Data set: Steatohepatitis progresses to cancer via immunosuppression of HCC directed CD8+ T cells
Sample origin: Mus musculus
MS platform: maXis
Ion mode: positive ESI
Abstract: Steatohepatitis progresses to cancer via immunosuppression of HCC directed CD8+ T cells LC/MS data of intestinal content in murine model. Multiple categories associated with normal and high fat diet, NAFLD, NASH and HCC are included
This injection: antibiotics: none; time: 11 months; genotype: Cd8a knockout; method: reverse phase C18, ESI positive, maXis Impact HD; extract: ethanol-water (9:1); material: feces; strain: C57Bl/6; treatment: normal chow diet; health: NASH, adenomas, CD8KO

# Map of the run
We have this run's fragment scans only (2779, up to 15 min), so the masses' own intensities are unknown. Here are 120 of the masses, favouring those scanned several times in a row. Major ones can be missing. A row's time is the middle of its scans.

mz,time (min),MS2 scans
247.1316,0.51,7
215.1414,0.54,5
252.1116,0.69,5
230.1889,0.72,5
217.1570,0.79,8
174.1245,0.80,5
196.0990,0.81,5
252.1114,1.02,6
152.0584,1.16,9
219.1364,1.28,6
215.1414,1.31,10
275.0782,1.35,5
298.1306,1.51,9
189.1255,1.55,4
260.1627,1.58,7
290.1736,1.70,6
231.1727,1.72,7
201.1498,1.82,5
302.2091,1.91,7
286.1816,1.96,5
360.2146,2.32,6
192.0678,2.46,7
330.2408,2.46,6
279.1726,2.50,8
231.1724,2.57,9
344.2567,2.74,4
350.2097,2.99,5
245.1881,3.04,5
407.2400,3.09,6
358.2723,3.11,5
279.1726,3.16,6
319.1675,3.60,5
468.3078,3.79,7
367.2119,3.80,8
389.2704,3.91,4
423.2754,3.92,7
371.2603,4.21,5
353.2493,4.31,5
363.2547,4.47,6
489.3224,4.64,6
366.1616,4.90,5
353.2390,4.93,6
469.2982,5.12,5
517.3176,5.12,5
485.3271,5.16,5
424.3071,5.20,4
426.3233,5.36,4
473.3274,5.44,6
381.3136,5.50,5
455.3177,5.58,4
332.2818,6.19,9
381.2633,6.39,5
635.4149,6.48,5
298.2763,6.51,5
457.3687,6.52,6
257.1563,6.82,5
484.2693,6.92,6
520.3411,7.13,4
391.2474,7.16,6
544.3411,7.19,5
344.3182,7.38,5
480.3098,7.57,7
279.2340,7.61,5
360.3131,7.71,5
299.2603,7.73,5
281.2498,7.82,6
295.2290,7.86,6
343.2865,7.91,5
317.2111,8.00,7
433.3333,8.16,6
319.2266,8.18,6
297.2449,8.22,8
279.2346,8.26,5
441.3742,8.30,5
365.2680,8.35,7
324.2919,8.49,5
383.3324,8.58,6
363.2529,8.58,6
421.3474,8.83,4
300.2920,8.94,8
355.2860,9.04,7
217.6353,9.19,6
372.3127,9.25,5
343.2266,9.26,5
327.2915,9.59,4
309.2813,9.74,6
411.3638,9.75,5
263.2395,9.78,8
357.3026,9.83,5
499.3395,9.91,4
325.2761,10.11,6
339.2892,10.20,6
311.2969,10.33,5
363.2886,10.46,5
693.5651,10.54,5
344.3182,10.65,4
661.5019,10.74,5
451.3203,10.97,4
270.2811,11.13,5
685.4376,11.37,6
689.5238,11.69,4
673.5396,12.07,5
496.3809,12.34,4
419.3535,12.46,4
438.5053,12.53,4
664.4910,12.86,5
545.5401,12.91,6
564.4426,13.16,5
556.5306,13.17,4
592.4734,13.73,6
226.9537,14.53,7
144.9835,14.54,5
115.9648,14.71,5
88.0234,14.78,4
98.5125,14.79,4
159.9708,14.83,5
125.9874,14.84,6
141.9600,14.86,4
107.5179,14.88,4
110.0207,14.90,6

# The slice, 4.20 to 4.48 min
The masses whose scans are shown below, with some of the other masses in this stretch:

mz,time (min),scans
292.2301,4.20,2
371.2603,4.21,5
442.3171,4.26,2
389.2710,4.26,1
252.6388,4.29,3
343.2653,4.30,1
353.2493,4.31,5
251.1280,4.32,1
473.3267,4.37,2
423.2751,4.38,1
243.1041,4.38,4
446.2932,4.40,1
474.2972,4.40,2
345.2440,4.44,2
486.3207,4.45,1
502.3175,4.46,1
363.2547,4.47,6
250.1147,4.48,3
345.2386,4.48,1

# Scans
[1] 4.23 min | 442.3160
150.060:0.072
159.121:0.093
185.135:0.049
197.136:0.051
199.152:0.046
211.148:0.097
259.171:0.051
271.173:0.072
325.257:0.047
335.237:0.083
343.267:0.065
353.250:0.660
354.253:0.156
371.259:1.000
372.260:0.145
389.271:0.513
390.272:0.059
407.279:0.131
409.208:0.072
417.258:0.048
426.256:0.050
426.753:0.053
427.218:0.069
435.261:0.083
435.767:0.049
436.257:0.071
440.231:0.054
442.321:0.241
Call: [M+NH4]+ of C24H40O6; best candidate, uncertain: CC(CCC(=O)O)C1CCC2C3C(O)C(O)C4CC(O)CCC4(C)C3CC(O)C12C. Estimated probability 0.64. Class: Steroids and steroid derivatives.
Possible structures for C24H40O6 [M+NH4]+ (probability):
- 0.64 CC(CCC(=O)O)C1CCC2C3C(O)C(O)C4CC(O)CCC4(C)C3CC(O)C12C
- 0.04 CC(CCC(=O)O)C1CCC2C3C(O)CC4(O)CC(O)CCC4(C)C3CC(O)C12C
- 0.03 2b-Hydroxycholate, CC(CCC(=O)O)C1CCC2C3C(O)CC4CC(O)C(O)CC4(C)C3CC(O)C12C
- 0.29 other
Annotated peaks:
- 442.321 C24H44NO6+ (precursor)
- 407.279 C24H39O5+ loss of H2O + NH3
- 389.271 C24H37O4+ loss of 2 H2O + NH3
- 371.259 C24H35O3+
- 353.250 C24H33O2+
- 343.267 C23H35O2+
- 325.257 C23H33O+
- 211.148 C16H19+
- 185.135 C14H17+

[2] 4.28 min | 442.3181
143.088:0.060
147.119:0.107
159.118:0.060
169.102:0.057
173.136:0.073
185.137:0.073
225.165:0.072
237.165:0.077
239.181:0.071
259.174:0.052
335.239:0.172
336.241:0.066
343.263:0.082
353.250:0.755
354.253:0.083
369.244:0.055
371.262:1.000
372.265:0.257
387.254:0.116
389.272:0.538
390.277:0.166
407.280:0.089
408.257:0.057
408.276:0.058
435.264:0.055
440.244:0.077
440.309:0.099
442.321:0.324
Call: [M+NH4]+ of C24H40O6; best candidate, uncertain: CC(CCC(=O)O)C1CCC2C3C(O)C(O)C4CC(O)CCC4(C)C3CC(O)C12C. Estimated probability 0.63.
Possible structures for C24H40O6 [M+NH4]+ (probability):
- 0.63 CC(CCC(=O)O)C1CCC2C3C(O)C(O)C4CC(O)CCC4(C)C3CC(O)C12C
- 0.04 CC(CCC(=O)O)C1CCC2C3C(O)CC4(O)CC(O)CCC4(C)C3CC(O)C12C
- 0.03 2b-Hydroxycholate, CC(CCC(=O)O)C1CCC2C3C(O)CC4CC(O)C(O)CC4(C)C3CC(O)C12C
- 0.30 other
Annotated peaks:
- 442.321 C24H44NO6+ (precursor)
- 408.276 C23H38NO5+
- 407.280 C24H39O5+ loss of H2O + NH3
- 389.272 C24H37O4+ loss of 2 H2O + NH3
- 371.262 C24H35O3+
- 353.250 C24H33O2+
- 343.263 C23H35O2+
- 239.181 C18H23+
- 237.165 C18H21+
- 225.165 C17H21+
- 169.102 C13H13+
- 159.118 C12H15+
- 147.119 C11H15+

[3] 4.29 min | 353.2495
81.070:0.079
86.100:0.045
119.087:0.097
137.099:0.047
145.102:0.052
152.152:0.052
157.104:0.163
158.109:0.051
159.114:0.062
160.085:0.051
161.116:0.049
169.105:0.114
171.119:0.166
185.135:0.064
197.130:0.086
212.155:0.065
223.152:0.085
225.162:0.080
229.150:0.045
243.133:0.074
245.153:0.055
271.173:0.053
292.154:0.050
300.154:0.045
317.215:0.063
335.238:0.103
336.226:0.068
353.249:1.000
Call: Ion formula probably C24H33O2+.

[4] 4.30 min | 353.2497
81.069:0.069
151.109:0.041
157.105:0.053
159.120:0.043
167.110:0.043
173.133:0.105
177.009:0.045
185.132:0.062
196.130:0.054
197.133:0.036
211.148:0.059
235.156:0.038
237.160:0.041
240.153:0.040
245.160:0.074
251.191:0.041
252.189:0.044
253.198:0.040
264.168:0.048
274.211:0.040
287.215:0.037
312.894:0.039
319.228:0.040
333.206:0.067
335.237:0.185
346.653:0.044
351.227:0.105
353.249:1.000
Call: Ion formula probably C24H33O2+.

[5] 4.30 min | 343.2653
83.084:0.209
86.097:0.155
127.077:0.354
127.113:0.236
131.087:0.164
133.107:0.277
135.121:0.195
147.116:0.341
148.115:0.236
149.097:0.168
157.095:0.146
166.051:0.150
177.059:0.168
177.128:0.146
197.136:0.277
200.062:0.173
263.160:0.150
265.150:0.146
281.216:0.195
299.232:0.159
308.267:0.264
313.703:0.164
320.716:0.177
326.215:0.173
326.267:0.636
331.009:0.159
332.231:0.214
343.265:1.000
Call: Low-mass fragments fit 131.087 C10H11+, 127.113 C8H15O+, 127.077 C7H11O2+, 86.097 C5H12N+.

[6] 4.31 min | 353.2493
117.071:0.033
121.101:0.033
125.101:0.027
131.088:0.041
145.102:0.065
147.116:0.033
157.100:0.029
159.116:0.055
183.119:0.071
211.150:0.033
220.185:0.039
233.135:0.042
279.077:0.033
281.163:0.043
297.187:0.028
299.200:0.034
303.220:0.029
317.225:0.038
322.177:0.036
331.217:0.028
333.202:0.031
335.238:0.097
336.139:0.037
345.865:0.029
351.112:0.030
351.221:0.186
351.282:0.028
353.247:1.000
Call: Ion formula probably C24H33O2+.

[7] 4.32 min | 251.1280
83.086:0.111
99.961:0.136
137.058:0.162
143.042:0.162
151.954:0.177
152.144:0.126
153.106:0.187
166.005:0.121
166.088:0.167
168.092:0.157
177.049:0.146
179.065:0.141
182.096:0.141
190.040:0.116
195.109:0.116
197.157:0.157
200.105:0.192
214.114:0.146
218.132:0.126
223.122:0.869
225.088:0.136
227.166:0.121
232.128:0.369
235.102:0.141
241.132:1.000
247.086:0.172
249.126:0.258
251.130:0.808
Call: Low-mass fragments fit 83.086 C6H11+.

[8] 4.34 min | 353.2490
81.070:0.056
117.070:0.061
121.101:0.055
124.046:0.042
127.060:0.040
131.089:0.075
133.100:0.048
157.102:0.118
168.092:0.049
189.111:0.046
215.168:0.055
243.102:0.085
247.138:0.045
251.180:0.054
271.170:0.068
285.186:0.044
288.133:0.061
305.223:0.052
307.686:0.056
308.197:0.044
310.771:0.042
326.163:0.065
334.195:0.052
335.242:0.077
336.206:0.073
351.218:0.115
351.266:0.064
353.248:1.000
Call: Ion formula probably C24H33O2+.

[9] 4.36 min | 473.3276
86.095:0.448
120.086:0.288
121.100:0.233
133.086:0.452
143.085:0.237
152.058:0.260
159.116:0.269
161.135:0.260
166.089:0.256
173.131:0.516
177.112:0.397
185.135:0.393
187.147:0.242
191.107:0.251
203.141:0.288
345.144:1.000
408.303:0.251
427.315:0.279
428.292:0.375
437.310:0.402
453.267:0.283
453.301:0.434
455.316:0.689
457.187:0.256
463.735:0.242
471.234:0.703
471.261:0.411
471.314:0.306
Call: Neutral losses: H2O to 455.316, 2 H2O to 437.310.

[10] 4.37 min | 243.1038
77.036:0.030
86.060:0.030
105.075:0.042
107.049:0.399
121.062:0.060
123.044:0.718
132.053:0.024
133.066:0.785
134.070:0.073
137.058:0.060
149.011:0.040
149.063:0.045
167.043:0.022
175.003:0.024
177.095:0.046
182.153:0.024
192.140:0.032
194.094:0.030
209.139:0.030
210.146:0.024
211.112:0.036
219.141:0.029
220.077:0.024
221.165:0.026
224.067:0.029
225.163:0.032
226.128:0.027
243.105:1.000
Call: Likely formula C15H14O3 ([M+H]+, ion C15H15O3+). A better scan would help confirm this. Estimated probability 0.75.
Possible structures for C15H14O3 [M+H]+ (probability):
- 0.22 Equol, Oc1ccc(C2COc3cc(O)ccc3C2)cc1
- 0.11 3-(3-hydroxyphenyl)-3,4-dihydro-2H-1-benzopyran-7-ol, Oc1cccc(C2COc3cc(O)ccc3C2)c1
- 0.04 4-(4-hydroxyphenyl)-3,4-dihydro-2H-chromen-7-ol, Oc1ccc(C2CCOc3cc(O)ccc32)cc1
- 0.63 other
Annotated peaks:
- 243.105 C15H15O3+ (precursor)
- 133.066 C9H9O+
- 123.044 C7H7O2+
- 107.049 C7H7O+

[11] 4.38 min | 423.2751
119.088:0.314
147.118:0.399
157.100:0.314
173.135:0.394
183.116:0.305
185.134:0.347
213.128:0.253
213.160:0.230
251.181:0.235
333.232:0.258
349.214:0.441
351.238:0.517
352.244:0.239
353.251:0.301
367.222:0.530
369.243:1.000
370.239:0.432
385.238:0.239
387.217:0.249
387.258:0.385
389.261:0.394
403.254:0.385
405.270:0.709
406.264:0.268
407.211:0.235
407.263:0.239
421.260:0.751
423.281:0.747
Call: Neutral losses: 3 H2O to 369.243. Low-mass fragments fit 147.118 C11H15+.

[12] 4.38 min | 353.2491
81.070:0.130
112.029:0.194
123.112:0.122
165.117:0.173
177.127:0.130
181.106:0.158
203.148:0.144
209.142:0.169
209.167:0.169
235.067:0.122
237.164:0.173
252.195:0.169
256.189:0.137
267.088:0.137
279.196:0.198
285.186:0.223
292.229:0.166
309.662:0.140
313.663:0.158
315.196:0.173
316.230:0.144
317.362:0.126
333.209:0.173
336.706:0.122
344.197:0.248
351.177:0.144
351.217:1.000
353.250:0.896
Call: Ion formula probably C24H33O2+. A better scan would help confirm this. Much of the strong signal is not assigned to this ion.

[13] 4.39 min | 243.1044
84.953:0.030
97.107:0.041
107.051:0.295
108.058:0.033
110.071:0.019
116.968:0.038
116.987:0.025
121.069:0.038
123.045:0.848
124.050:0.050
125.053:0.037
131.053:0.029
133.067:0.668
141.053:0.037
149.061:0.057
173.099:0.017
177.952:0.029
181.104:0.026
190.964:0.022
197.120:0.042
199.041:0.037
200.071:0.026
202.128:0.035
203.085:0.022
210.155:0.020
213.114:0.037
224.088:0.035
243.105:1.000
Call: Likely formula C15H14O3 ([M+H]+, ion C15H15O3+). A better scan would help confirm this. Estimated probability 0.72.
Possible structures for C15H14O3 [M+H]+ (probability):
- 0.22 Equol, Oc1ccc(C2COc3cc(O)ccc3C2)cc1
- 0.11 3-(3-hydroxyphenyl)-3,4-dihydro-2H-1-benzopyran-7-ol, Oc1cccc(C2COc3cc(O)ccc3C2)c1
- 0.04 4-(4-hydroxyphenyl)-3,4-dihydro-2H-chromen-7-ol, Oc1ccc(C2CCOc3cc(O)ccc32)cc1
- 0.63 other
Annotated peaks:
- 243.105 C15H15O3+ (precursor)
- 199.041 C12H7O3+ loss of C3H8
- 149.061 C9H9O2+ loss of C6H6O
- 133.067 C9H9O+
- 123.045 C7H7O2+

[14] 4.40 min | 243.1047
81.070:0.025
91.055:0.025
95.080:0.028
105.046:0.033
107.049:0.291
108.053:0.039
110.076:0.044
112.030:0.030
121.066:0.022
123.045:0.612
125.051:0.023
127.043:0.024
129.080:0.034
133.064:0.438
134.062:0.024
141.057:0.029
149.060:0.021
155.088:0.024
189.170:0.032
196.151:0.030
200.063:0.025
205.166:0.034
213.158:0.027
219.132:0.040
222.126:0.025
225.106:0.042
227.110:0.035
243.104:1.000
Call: Ranked ion formulas (unconfirmed): C12H19O3S+ 0.09.

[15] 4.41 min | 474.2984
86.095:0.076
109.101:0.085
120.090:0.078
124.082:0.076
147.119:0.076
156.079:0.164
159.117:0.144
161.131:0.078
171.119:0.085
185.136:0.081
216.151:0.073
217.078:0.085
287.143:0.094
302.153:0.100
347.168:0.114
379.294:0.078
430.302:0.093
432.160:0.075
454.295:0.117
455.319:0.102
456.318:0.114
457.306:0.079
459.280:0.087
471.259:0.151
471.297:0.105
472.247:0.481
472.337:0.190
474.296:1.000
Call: Neutral losses: HF to 454.295. Low-mass fragments fit 171.119 C13H15+, 159.117 C12H15+.

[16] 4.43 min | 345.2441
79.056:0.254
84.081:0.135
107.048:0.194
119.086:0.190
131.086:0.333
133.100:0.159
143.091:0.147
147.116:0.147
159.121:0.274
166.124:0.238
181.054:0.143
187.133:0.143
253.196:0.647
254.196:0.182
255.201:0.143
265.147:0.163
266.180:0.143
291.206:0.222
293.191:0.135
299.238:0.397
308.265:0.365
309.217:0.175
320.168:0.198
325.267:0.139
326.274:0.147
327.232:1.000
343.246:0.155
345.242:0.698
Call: Neutral losses: CH2O2 to 299.238. Low-mass fragments fit 131.086 C10H11+, 119.086 C9H11+, 84.081 C5H10N+, 79.056 C6H7+.

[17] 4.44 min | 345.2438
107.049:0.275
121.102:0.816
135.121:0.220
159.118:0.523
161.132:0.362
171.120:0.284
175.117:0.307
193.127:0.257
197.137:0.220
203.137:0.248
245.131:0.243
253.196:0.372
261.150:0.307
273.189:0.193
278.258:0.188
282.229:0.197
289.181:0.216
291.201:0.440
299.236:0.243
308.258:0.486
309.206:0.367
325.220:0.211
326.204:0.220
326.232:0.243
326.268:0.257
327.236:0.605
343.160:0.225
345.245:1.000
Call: The ion is C22H33O3+. Much of the strong signal is not assigned to this ion.

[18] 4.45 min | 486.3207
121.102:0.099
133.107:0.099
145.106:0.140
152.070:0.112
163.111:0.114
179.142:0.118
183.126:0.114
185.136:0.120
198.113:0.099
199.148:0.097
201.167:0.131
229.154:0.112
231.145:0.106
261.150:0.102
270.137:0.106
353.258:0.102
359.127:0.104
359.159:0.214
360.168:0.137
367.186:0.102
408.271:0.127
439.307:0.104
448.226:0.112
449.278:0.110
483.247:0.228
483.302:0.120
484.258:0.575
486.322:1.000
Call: Low-mass fragments fit 121.102 C9H13+.

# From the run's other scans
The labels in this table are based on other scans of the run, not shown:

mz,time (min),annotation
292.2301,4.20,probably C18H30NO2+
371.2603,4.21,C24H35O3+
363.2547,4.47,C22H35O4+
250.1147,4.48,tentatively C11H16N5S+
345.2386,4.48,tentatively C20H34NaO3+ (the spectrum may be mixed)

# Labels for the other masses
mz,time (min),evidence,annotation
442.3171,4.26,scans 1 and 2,"tentatively CC(CCC(=O)O)C1CCC2C3C(O)C(O)C4CC(O)CCC4(C)C3CC(O)C12C, C24H40O6 [M+NH4]+"
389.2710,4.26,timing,probably [M+H-2H2O]+ of the molecule that gives 442.3171 (C24H40O6)
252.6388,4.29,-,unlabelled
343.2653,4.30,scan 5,unlabelled
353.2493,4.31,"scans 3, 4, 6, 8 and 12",tentatively C24H33O2+
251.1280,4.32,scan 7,unlabelled
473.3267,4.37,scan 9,unlabelled
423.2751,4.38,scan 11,unlabelled
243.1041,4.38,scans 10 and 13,probably C15H14O3 [M+H]+
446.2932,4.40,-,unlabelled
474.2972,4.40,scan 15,unlabelled
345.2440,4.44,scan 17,probably C22H33O3+ (the spectrum may be mixed)
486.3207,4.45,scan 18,unlabelled
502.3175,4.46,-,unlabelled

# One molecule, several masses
- At 4.26 min, 2 masses probably come from one molecule, tentatively CC(CCC(=O)O)C1CCC2C3C(O)C(O)C4CC(O)CCC4(C)C3CC(O)C12C (C24H40O6): 442.3171 [M+NH4]+ and 389.2710 [M+H-2H2O]+.